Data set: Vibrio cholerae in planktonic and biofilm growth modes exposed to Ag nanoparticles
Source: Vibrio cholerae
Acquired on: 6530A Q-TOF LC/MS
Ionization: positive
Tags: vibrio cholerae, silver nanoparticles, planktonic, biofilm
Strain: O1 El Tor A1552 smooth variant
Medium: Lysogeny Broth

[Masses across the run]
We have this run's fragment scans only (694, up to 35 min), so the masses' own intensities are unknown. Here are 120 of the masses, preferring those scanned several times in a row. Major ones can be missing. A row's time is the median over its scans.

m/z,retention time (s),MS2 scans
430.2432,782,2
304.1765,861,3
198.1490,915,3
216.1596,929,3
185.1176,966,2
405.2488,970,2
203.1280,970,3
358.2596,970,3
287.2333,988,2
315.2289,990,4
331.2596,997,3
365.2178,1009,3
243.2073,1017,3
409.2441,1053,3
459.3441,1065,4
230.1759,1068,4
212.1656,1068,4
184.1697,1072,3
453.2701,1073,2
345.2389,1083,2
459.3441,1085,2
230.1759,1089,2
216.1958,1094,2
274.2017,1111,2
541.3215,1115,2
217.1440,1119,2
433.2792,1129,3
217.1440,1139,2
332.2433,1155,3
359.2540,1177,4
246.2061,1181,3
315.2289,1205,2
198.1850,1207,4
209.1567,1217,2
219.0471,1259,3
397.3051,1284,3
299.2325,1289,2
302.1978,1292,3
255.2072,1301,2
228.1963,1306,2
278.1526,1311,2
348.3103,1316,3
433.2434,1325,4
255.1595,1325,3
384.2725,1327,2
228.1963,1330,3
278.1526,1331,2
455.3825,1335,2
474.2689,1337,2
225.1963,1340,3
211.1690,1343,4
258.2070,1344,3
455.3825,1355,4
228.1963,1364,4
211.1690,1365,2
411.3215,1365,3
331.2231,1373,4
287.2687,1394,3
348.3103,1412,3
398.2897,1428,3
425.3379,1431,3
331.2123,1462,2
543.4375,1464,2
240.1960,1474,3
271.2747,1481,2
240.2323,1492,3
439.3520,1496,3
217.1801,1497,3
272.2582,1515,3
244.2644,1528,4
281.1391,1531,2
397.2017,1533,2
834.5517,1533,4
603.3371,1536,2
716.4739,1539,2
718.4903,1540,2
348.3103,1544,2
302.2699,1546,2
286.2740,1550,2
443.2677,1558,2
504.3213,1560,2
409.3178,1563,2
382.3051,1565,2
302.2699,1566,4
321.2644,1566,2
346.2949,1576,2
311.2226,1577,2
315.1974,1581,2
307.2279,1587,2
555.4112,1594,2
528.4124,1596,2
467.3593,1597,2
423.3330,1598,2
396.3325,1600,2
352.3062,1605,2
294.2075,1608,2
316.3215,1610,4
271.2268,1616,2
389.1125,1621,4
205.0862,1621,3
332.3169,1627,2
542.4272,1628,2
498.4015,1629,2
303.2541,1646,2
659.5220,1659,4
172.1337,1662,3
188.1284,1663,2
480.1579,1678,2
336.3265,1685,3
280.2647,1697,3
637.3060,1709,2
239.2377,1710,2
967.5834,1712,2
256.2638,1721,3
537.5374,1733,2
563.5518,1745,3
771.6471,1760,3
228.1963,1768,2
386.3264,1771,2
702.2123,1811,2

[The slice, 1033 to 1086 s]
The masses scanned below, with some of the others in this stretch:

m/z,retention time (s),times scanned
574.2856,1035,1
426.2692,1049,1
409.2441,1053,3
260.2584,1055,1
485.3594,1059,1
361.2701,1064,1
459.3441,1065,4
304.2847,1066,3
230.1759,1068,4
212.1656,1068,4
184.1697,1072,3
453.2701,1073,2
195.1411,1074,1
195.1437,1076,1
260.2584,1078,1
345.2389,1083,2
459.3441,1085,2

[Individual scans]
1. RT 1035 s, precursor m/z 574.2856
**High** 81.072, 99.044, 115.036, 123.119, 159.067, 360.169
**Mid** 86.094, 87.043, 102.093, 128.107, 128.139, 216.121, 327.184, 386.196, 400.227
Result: Tentative composition C27H44NO12+. This scan alone may not settle the call. Some main peaks are unassigned, so the spectrum may be mixed.

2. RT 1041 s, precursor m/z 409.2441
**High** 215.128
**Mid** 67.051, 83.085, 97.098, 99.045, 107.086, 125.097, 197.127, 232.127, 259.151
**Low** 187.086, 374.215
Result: C19H37O9+; most likely C19H36O9 as [M+H]+. No structure assigned. Estimated probability 0.90.
Fragment ions:
- 259.151 C13H23O5+ (C6H14O4 lost)
- 215.128 C11H19O4+ (C8H18O5 lost)
- 125.097 C8H13O+
- 107.086 C8H11+
- 99.045 C5H7O2+
- 83.085 C6H11+
Structure candidates for C19H36O9 [M+H]+, most likely first:
- 0.20 O=C(O)CCCCCCCC(=O)OCCOCCOCCOCCOCCO (in silico)
- 0.80 not listed

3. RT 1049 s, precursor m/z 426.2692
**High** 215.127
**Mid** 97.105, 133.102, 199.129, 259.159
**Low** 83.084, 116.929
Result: Elutes with scan 2, and together they fit one molecule, C19H36O9, as [M+H]+ there and [M+NH4]+ here. So this ion is probably C19H40NO9+.
Fragment ions:
- 215.127 C11H19O4+
- 133.102 C10H13+
- 83.084 C6H11+
Structure candidates for C19H36O9 [M+NH4]+, most likely first:
- 0.16 O=C(O)CCCCCCCC(=O)OCCOCCOCCOCCOCCO (in silico)
- 0.84 not listed

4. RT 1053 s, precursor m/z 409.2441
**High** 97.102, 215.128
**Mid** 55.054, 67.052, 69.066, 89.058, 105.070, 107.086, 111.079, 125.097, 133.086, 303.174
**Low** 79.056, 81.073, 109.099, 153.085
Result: C19H37O9+; most likely C19H36O9 as [M+H]+. No structure assigned. This scan alone may not settle the call. Estimated probability 0.91.
Fragment ions:
- 215.128 C11H19O4+ (C8H18O5 lost)
- 133.086 C6H13O3+
- 125.097 C8H13O+
- 111.079 C7H11O+
- 107.086 C8H11+
- 105.070 C8H9+
- 97.102 C7H13+
- 89.058 C4H9O2+
- 55.054 C4H7+
Structure candidates for C19H36O9 [M+H]+, most likely first:
- 0.18 O=C(O)CCCCCCCC(=O)OCCOCCOCCOCCOCCO (in silico)
- 0.82 not listed

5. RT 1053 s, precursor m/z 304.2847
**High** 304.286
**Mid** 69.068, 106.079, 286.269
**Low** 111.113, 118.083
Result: Ion formula C17H38NO3+; adduct and structure open. This scan alone may not settle the call.

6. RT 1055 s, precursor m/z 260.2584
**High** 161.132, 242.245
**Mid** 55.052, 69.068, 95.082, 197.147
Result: C15H34NO2+; most likely C15H33NO2 as [M+H]+. No structure assigned. Some main peaks are unassigned, so the spectrum may be mixed.

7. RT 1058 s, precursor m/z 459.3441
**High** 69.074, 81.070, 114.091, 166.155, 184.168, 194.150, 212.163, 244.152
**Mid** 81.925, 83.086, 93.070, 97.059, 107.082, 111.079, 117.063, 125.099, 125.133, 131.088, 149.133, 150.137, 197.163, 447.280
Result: Tentative composition C24H47N2O6+. Estimated probability 0.89.
Fragment ions:
- 244.152 C12H22NO4+
- 212.163 C12H22NO2+
- 197.163 C11H21N2O+
- 184.168 C11H22NO+
- 149.133 C11H17+
- 125.133 C9H17+
- 114.091 C6H12NO+
- 111.079 C7H11O+
- 107.082 C3H11N2O2+
- 93.070 C7H9+
- 83.086 C6H11+
- 81.070 C6H9+

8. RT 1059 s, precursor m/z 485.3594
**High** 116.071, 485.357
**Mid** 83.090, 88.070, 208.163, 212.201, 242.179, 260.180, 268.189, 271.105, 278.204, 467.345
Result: Tentative composition C26H49N2O6+. Estimated probability 0.68.
Fragment ions:
- 485.357 C26H49N2O6+ precursor
- 467.345 C26H47N2O5+ (H2O lost)
- 268.189 C15H26NO3+
- 212.201 C13H26NO+
- 116.071 C5H10NO2+

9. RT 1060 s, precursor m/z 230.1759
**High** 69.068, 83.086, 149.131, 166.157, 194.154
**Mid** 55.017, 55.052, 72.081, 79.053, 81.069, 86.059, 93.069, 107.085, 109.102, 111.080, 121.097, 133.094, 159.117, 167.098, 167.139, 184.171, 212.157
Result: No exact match. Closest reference: Dodecanedioic acid, O=C(O)CCCCCCCCCCC(=O)O ([M+H]+ 231.1591), shifted by -0.9840 (+HN -O). (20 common, 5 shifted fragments) That gives C12H23NO3 ([M+H]+). The formula is firmer than the structure.
Fragment ions:
- 194.154 C12H20NO+ (2 H2O lost)
- 166.157 C11H20N+ (CH2O2 + H2O lost)
- 159.117 C12H15+
- 149.131 C11H17+
- 111.080 C7H11O+ (C5H13NO2 lost)
- 109.102 C8H13+ (C4H11NO3 lost)
- 107.085 C8H11+
- 93.069 C7H9+
- 83.086 C6H11+ (C6H13NO3 lost)
- 81.069 C6H9+ (C6H15NO3 lost)
- 79.053 C6H7+
- 69.068 C5H9+ (C7H15NO3 lost)

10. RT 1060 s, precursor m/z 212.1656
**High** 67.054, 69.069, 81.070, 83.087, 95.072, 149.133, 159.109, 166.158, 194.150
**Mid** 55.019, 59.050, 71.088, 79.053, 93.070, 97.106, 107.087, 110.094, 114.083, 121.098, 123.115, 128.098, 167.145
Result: Comes out with scan 9, and together they fit one molecule, C12H23NO3, as [M+H]+ there and [M+H-H2O]+ here. The ion is then C12H22NO2+.
Fragment ions:
- 166.158 C11H20N+ (CH2O2 lost)
- 149.133 C11H17+ (CH5NO2 lost)
- 123.115 C9H15+ (C3H7NO2 lost)
- 110.094 C7H12N+ (C5H10O2 lost)
- 93.070 C7H9+ (C5H13NO2 lost)
- 81.070 C6H9+ (C6H13NO2 lost)
- 79.053 C6H7+ (C6H15NO2 lost)
- 69.069 C5H9+ (C7H13NO2 lost)
- 67.054 C5H7+ (C7H15NO2 lost)
- 59.050 C3H7O+ (C9H15NO lost)
- 55.019 C3H3O+ (C9H19NO lost)

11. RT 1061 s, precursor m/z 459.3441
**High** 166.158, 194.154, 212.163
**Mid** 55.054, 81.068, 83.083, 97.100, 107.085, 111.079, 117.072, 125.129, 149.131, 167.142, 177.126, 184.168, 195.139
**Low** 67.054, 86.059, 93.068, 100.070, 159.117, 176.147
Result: Appears at about the same time as scan 9, and together they fit one molecule, C12H23NO3, as [M+H]+ there and [2M+H]+ here. That would make the ion C24H47N2O6+.
Fragment ions:
- 212.163 C12H22NO2+
- 194.154 C12H20NO+
- 184.168 C11H22NO+
- 177.126 C12H17O+
- 167.142 C11H19O+
- 166.158 C11H20N+
- 159.117 C12H15+
- 149.131 C11H17+
- 111.079 C7H11O+
- 107.085 C8H11+
- 97.100 C7H13+
- 81.068 C6H9+
- 67.054 C5H7+
- 55.054 C4H7+

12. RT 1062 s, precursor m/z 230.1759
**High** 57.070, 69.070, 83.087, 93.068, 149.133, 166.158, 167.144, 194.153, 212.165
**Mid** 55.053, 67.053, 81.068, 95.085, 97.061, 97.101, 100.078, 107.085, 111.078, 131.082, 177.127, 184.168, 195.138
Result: C12H24NO3+; most likely C12H23NO3 as [M+H]+. No structure assigned. Estimated probability 0.98. Likely class: Fatty Acyls.
Fragment ions:
- 212.165 C12H22NO2+ (H2O lost)
- 195.138 C12H19O2+ (H2O + NH3 lost)
- 194.153 C12H20NO+ (2 H2O lost)
- 184.168 C11H22NO+ (CH2O2 lost)
- 177.127 C12H17O+ (2 H2O + NH3 lost)
- 167.144 C11H19O+ (CH5NO2 lost)
- 166.158 C11H20N+ (CH2O2 + H2O lost)
- 149.133 C11H17+
- 107.085 C8H11+
- 97.101 C7H13+ (C5H11NO3 lost)
- 95.085 C7H11+ (C5H13NO3 lost)
- 93.068 C7H9+
- 81.068 C6H9+ (C6H15NO3 lost)
- 69.070 C5H9+ (C7H15NO3 lost)
- 67.053 C5H7+ (C7H17NO3 lost)
- 57.070 C4H9+ (C8H15NO3 lost)
- 55.053 C4H7+ (C8H17NO3 lost)
Structure candidates for C12H23NO3 [M+H]+, most likely first:
- 0.20 12-amino-12-oxododecanoic acid, NC(=O)CCCCCCCCCCC(=O)O (in silico)
- 0.80 not listed

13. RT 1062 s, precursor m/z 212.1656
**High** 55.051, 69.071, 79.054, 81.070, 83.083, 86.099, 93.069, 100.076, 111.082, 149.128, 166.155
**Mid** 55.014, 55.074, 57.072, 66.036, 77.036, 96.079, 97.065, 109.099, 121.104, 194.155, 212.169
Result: Elutes with scan 9, and together they fit one molecule, C12H23NO3, as [M+H]+ there and [M+H-H2O]+ here. The ion is then C12H22NO2+.

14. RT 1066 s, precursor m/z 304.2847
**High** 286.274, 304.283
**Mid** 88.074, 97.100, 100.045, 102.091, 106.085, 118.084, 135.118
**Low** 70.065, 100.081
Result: C17H38NO3+; most likely C17H37NO3 as [M+H]+. No structure assigned. Estimated probability 0.79.
Fragment ions:
- 304.283 C17H38NO3+ precursor
- 286.274 C17H36NO2+ (H2O lost)
- 118.084 C5H12NO2+ (C12H26O lost)
- 106.085 C4H12NO2+ (C13H26O lost)
- 102.091 C5H12NO+
- 97.100 C7H13+
- 88.074 C4H10NO+
- 70.065 C4H8N+
Structure candidates for C17H37NO3 [M+H]+, most likely first:
- 0.20 CCCCCCCCCCCC(O)CN(CCO)CCO (in silico)
- 0.80 not listed

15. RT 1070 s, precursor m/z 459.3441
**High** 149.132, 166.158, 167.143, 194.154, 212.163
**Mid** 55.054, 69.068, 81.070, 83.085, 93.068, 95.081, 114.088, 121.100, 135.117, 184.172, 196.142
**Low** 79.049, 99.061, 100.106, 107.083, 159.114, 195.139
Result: Elutes with scan 9, and the two masses fit one molecule, C12H23NO3, as [M+H]+ there and [2M+H]+ here. The ion is then C24H47N2O6+.
Fragment ions:
- 212.163 C12H22NO2+
- 194.154 C12H20NO+
- 167.143 C11H19O+
- 166.158 C11H20N+
- 159.114 C7H15N2O2+
- 149.132 C11H17+
- 135.117 C10H15+
- 121.100 C9H13+
- 93.068 C7H9+
- 83.085 C6H11+
- 81.070 C6H9+
- 69.068 C5H9+
- 55.054 C4H7+

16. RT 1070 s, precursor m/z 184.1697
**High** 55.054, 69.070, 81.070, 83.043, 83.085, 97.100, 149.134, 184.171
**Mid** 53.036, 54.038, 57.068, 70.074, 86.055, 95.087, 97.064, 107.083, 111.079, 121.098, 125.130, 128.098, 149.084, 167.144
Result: Ion formula C11H22NO+; adduct and structure open. Estimated probability 0.99.
Fragment ions:
- 184.171 C11H22NO+ precursor
- 167.144 C11H19O+ (NH3 lost)
- 111.079 C7H11O+ (C4H11N lost)
- 97.100 C7H13+ (C4H9NO lost)
- 97.064 C6H9O+ (C5H13N lost)
- 83.085 C6H11+ (C5H11NO lost)
- 81.070 C6H9+ (C5H13NO lost)
- 69.070 C5H9+ (C6H13NO lost)
- 57.068 C4H9+ (C7H13NO lost)
- 55.054 C4H7+ (C7H15NO lost)

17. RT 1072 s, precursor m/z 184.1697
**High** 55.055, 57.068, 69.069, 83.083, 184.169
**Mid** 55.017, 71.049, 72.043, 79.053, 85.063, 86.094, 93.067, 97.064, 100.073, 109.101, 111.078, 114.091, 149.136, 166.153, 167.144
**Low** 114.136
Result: Ion formula C11H22NO+; adduct and structure open. Estimated probability 1.00.
Fragment ions:
- 184.169 C11H22NO+ precursor
- 167.144 C11H19O+ (NH3 lost)
- 114.091 C6H12NO+ (C5H10 lost)
- 109.101 C8H13+ (C3H9NO lost)
- 97.064 C6H9O+ (C5H13N lost)
- 85.063 C5H9O+ (C6H13N lost)
- 79.053 C6H7+
- 72.043 C3H6NO+ (C8H16 lost)
- 71.049 C4H7O+ (C7H15N lost)
- 69.069 C5H9+ (C6H13NO lost)
- 57.068 C4H9+ (C7H13NO lost)
- 55.055 C4H7+ (C7H15NO lost)
- 55.017 C3H3O+ (C8H19N lost)

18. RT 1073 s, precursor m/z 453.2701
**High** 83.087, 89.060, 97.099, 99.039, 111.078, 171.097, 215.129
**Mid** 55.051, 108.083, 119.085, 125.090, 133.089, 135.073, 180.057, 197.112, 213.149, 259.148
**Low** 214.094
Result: C21H41O10+; most likely C21H40O10 as [M+H]+. No structure assigned. This scan alone may not settle the call. Estimated probability 0.91.
Fragment ions:
- 215.129 C11H19O4+
- 213.149 C12H21O3+
- 119.085 C9H11+
- 111.078 C7H11O+
- 97.099 C7H13+
- 89.060 C4H9O2+
- 83.087 C6H11+
Structure candidates for C21H40O10 [M+H]+, most likely first:
- 0.08 O=C(CCCCCCCC(=O)OCCOCCOCCO)OCCOCCOCCO (in silico)
- 0.04 O=C(O)CCCCCCCC(=O)OCCOCCOCCOCCOCCOCCO (in silico)
- 0.88 not listed

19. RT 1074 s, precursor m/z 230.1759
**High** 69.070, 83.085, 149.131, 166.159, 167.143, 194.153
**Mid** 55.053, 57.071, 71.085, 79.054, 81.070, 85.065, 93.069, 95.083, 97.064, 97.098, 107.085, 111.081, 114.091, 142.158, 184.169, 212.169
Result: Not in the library, but it fragments like Dodecanedioic acid (O=C(O)CCCCCCCCCCC(=O)O) offset by -0.9840 = +HN -O. 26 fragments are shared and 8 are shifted. So [M+H]+ of C12H23NO3. Likely change: O replaced by NH (such as acid to amide). The formula is firmer than the structure.
Fragment ions:
- 194.153 C12H20NO+ (2 H2O lost)
- 184.169 C11H22NO+ (CH2O2 lost)
- 167.143 C11H19O+ (CH5NO2 lost)
- 166.159 C11H20N+ (CH2O2 + H2O lost)
- 149.131 C11H17+
- 114.091 C6H12NO+ (C6H12O2 lost)
- 111.081 C7H11O+ (C5H13NO2 lost)
- 107.085 C8H11+
- 97.064 C6H9O+ (C6H15NO2 lost)
- 93.069 C7H9+
- 85.065 C5H9O+ (C7H15NO2 lost)
- 83.085 C6H11+ (C6H13NO3 lost)
- 81.070 C6H9+ (C6H15NO3 lost)
- 79.054 C6H7+
- 71.085 C5H11+ (C7H13NO3 lost)
- 69.070 C5H9+ (C7H15NO3 lost)
- 57.071 C4H9+ (C8H15NO3 lost)
- 55.053 C4H7+ (C8H17NO3 lost)

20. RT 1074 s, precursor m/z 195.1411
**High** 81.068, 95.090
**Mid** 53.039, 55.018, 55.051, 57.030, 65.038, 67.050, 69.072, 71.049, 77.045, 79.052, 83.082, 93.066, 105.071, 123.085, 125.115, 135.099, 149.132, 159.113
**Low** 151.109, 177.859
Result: No confident formula. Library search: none.

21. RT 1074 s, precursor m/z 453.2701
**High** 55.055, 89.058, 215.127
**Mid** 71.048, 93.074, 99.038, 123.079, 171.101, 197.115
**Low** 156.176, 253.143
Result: C21H41O10+; most likely C21H40O10 as [M+H]+. No structure assigned. This scan alone may not settle the call. Estimated probability 0.88.
Fragment ions:
- 215.127 C11H19O4+
- 197.115 C11H17O3+
- 171.101 C9H15O3+
- 123.079 C8H11O+
- 89.058 C4H9O2+
- 71.048 C4H7O+
- 55.055 C4H7+
Structure candidates for C21H40O10 [M+H]+, most likely first:
- 0.07 O=C(CCCCCCCC(=O)OCCOCCOCCO)OCCOCCOCCO (in silico)
- 0.03 O=C(O)CCCCCCCC(=O)OCCOCCOCCOCCOCCOCCO (in silico)
- 0.90 not listed

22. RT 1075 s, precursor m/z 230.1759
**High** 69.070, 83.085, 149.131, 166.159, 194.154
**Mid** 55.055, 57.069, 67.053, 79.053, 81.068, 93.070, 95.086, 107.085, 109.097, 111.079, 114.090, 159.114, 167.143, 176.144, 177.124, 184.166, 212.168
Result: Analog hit: Dodecanedioic acid | O=C(O)CCCCCCCCCCC(=O)O | [M+H]+ | delta -0.9840 | +HN -O. 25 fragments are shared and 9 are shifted. So [M+H]+ of C12H23NO3. Reads as O replaced by NH (such as acid to amide). The link is tentative.
Fragment ions:
- 194.154 C12H20NO+ (2 H2O lost)
- 167.143 C11H19O+ (CH5NO2 lost)
- 166.159 C11H20N+ (CH2O2 + H2O lost)
- 149.131 C11H17+
- 114.090 C6H12NO+ (C6H12O2 lost)
- 111.079 C7H11O+ (C5H13NO2 lost)
- 107.085 C8H11+
- 95.086 C7H11+ (C5H13NO3 lost)
- 93.070 C7H9+
- 83.085 C6H11+ (C6H13NO3 lost)
- 81.068 C6H9+ (C6H15NO3 lost)
- 79.053 C6H7+
- 69.070 C5H9+ (C7H15NO3 lost)
- 67.053 C5H7+ (C7H17NO3 lost)
- 57.069 C4H9+ (C8H15NO3 lost)
- 55.055 C4H7+ (C8H17NO3 lost)

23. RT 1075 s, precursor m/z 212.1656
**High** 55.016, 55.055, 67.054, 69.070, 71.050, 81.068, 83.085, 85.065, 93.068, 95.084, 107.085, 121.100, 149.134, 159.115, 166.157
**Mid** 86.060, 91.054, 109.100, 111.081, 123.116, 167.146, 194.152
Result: This mass peaks at the same time as that of scan 9, and together they fit one molecule, C12H23NO3, as [M+H]+ there and [M+H-H2O]+ here. So this ion is probably C12H22NO2+.
Fragment ions:
- 194.152 C12H20NO+ (H2O lost)
- 166.157 C11H20N+ (CH2O2 lost)
- 159.115 C12H15+ (2 H2O + NH3 lost)
- 123.116 C9H15+ (C3H7NO2 lost)
- 121.100 C9H13+ (C3H9NO2 lost)
- 111.081 C7H11O+ (C5H11NO lost)
- 109.100 C8H13+ (C4H9NO2 lost)
- 107.085 C8H11+ (C4H11NO2 lost)
- 95.084 C7H11+ (C5H11NO2 lost)
- 93.068 C7H9+ (C5H13NO2 lost)
- 91.054 C7H7+
- 86.060 C4H8NO+ (C8H14O lost)
- 85.065 C5H9O+ (C7H13NO lost)
- 83.085 C6H11+ (C6H11NO2 lost)
- 81.068 C6H9+ (C6H13NO2 lost)
- 71.050 C4H7O+ (C8H15NO lost)
- 69.070 C5H9+ (C7H13NO2 lost)
- 67.054 C5H7+ (C7H15NO2 lost)
- 55.055 C4H7+ (C8H15NO2 lost)
- 55.016 C3H3O+ (C9H19NO lost)
Structure candidates, most likely first:
- 0.16 azacyclotridecane-2,13-dione, O=C1CCCCCCCCCCC(=O)N1 as [M+H]+
- 0.09 12-amino-12-oxododecanoic acid, NC(=O)CCCCCCCCCCC(=O)O as [M+H-H2O]+ (in silico)
- 0.75 not listed

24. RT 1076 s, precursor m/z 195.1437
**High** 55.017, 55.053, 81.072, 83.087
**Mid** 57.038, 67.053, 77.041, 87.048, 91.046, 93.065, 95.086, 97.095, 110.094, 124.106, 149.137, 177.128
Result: Mass differences fit CH2O2 to 149.137. No confident formula. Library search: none.

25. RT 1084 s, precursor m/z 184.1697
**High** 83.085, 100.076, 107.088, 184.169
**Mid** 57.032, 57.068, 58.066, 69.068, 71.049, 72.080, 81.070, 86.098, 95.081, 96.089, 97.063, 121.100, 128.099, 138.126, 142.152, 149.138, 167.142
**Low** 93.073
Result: C11H22NO+; most likely C11H21NO as [M+H]+. No structure assigned. Estimated probability 0.84.
Fragment ions:
- 184.169 C11H22NO+ precursor
- 167.142 C11H19O+ (NH3 lost)
- 138.126 C9H16N+ (C2H6O lost)
- 121.100 C9H13+
- 100.076 C5H10NO+ (C6H12 lost)
- 97.063 C6H9O+ (C5H13N lost)
- 83.085 C6H11+ (C5H11NO lost)
- 81.070 C6H9+ (C5H13NO lost)
- 72.080 C4H10N+ (C7H12O lost)
- 71.049 C4H7O+ (C7H15N lost)
- 69.068 C5H9+ (C6H13NO lost)
- 58.066 C3H8N+ (C8H14O lost)
- 57.068 C4H9+ (C7H13NO lost)
- 57.032 C3H5O+ (C8H17N lost)
Structure candidates for C11H21NO [M+H]+, most likely first:
- 0.16 azacyclododecan-2-one, O=C1CCCCCCCCCCN1
- 0.84 not listed

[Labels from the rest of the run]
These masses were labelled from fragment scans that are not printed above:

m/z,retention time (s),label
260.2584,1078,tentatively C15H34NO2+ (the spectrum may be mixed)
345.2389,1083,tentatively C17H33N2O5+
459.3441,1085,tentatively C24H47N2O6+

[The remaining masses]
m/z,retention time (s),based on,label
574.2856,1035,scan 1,tentatively C27H44NO12+ (the spectrum may be mixed)
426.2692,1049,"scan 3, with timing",probably [M+NH4]+ of the molecule that gives 409.2441 (C19H36O9)
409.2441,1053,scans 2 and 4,probably C19H36O9 [M+H]+
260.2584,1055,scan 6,probably C15H33NO2 [M+H]+ (the spectrum may be mixed)
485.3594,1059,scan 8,tentatively C26H49N2O6+
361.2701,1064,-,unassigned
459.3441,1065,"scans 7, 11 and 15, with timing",probably [2M+H]+ of the molecule that gives 230.1759 (C12H23NO3)
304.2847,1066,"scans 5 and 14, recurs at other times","probably C17H37NO3 [M+H]+ (perhaps background, or a peak's tail)"
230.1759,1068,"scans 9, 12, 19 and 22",probably C12H23NO3 [M+H]+
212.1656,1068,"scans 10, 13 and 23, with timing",probably [M+H-H2O]+ of the molecule that gives 230.1759 (C12H23NO3)
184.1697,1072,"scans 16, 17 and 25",probably C11H21NO [M+H]+
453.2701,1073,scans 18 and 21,probably C21H40O10 [M+H]+
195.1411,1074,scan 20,unassigned
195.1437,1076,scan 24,unassigned

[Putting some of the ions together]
- At 1053 s, 2 masses probably come from one molecule, C19H36O9: 409.2441 [M+H]+ and 426.2692 [M+NH4]+.
- At 1068 s, 3 masses probably come from one molecule, C12H23NO3: 230.1759 [M+H]+, 212.1656 [M+H-H2O]+ and 459.3441 [2M+H]+.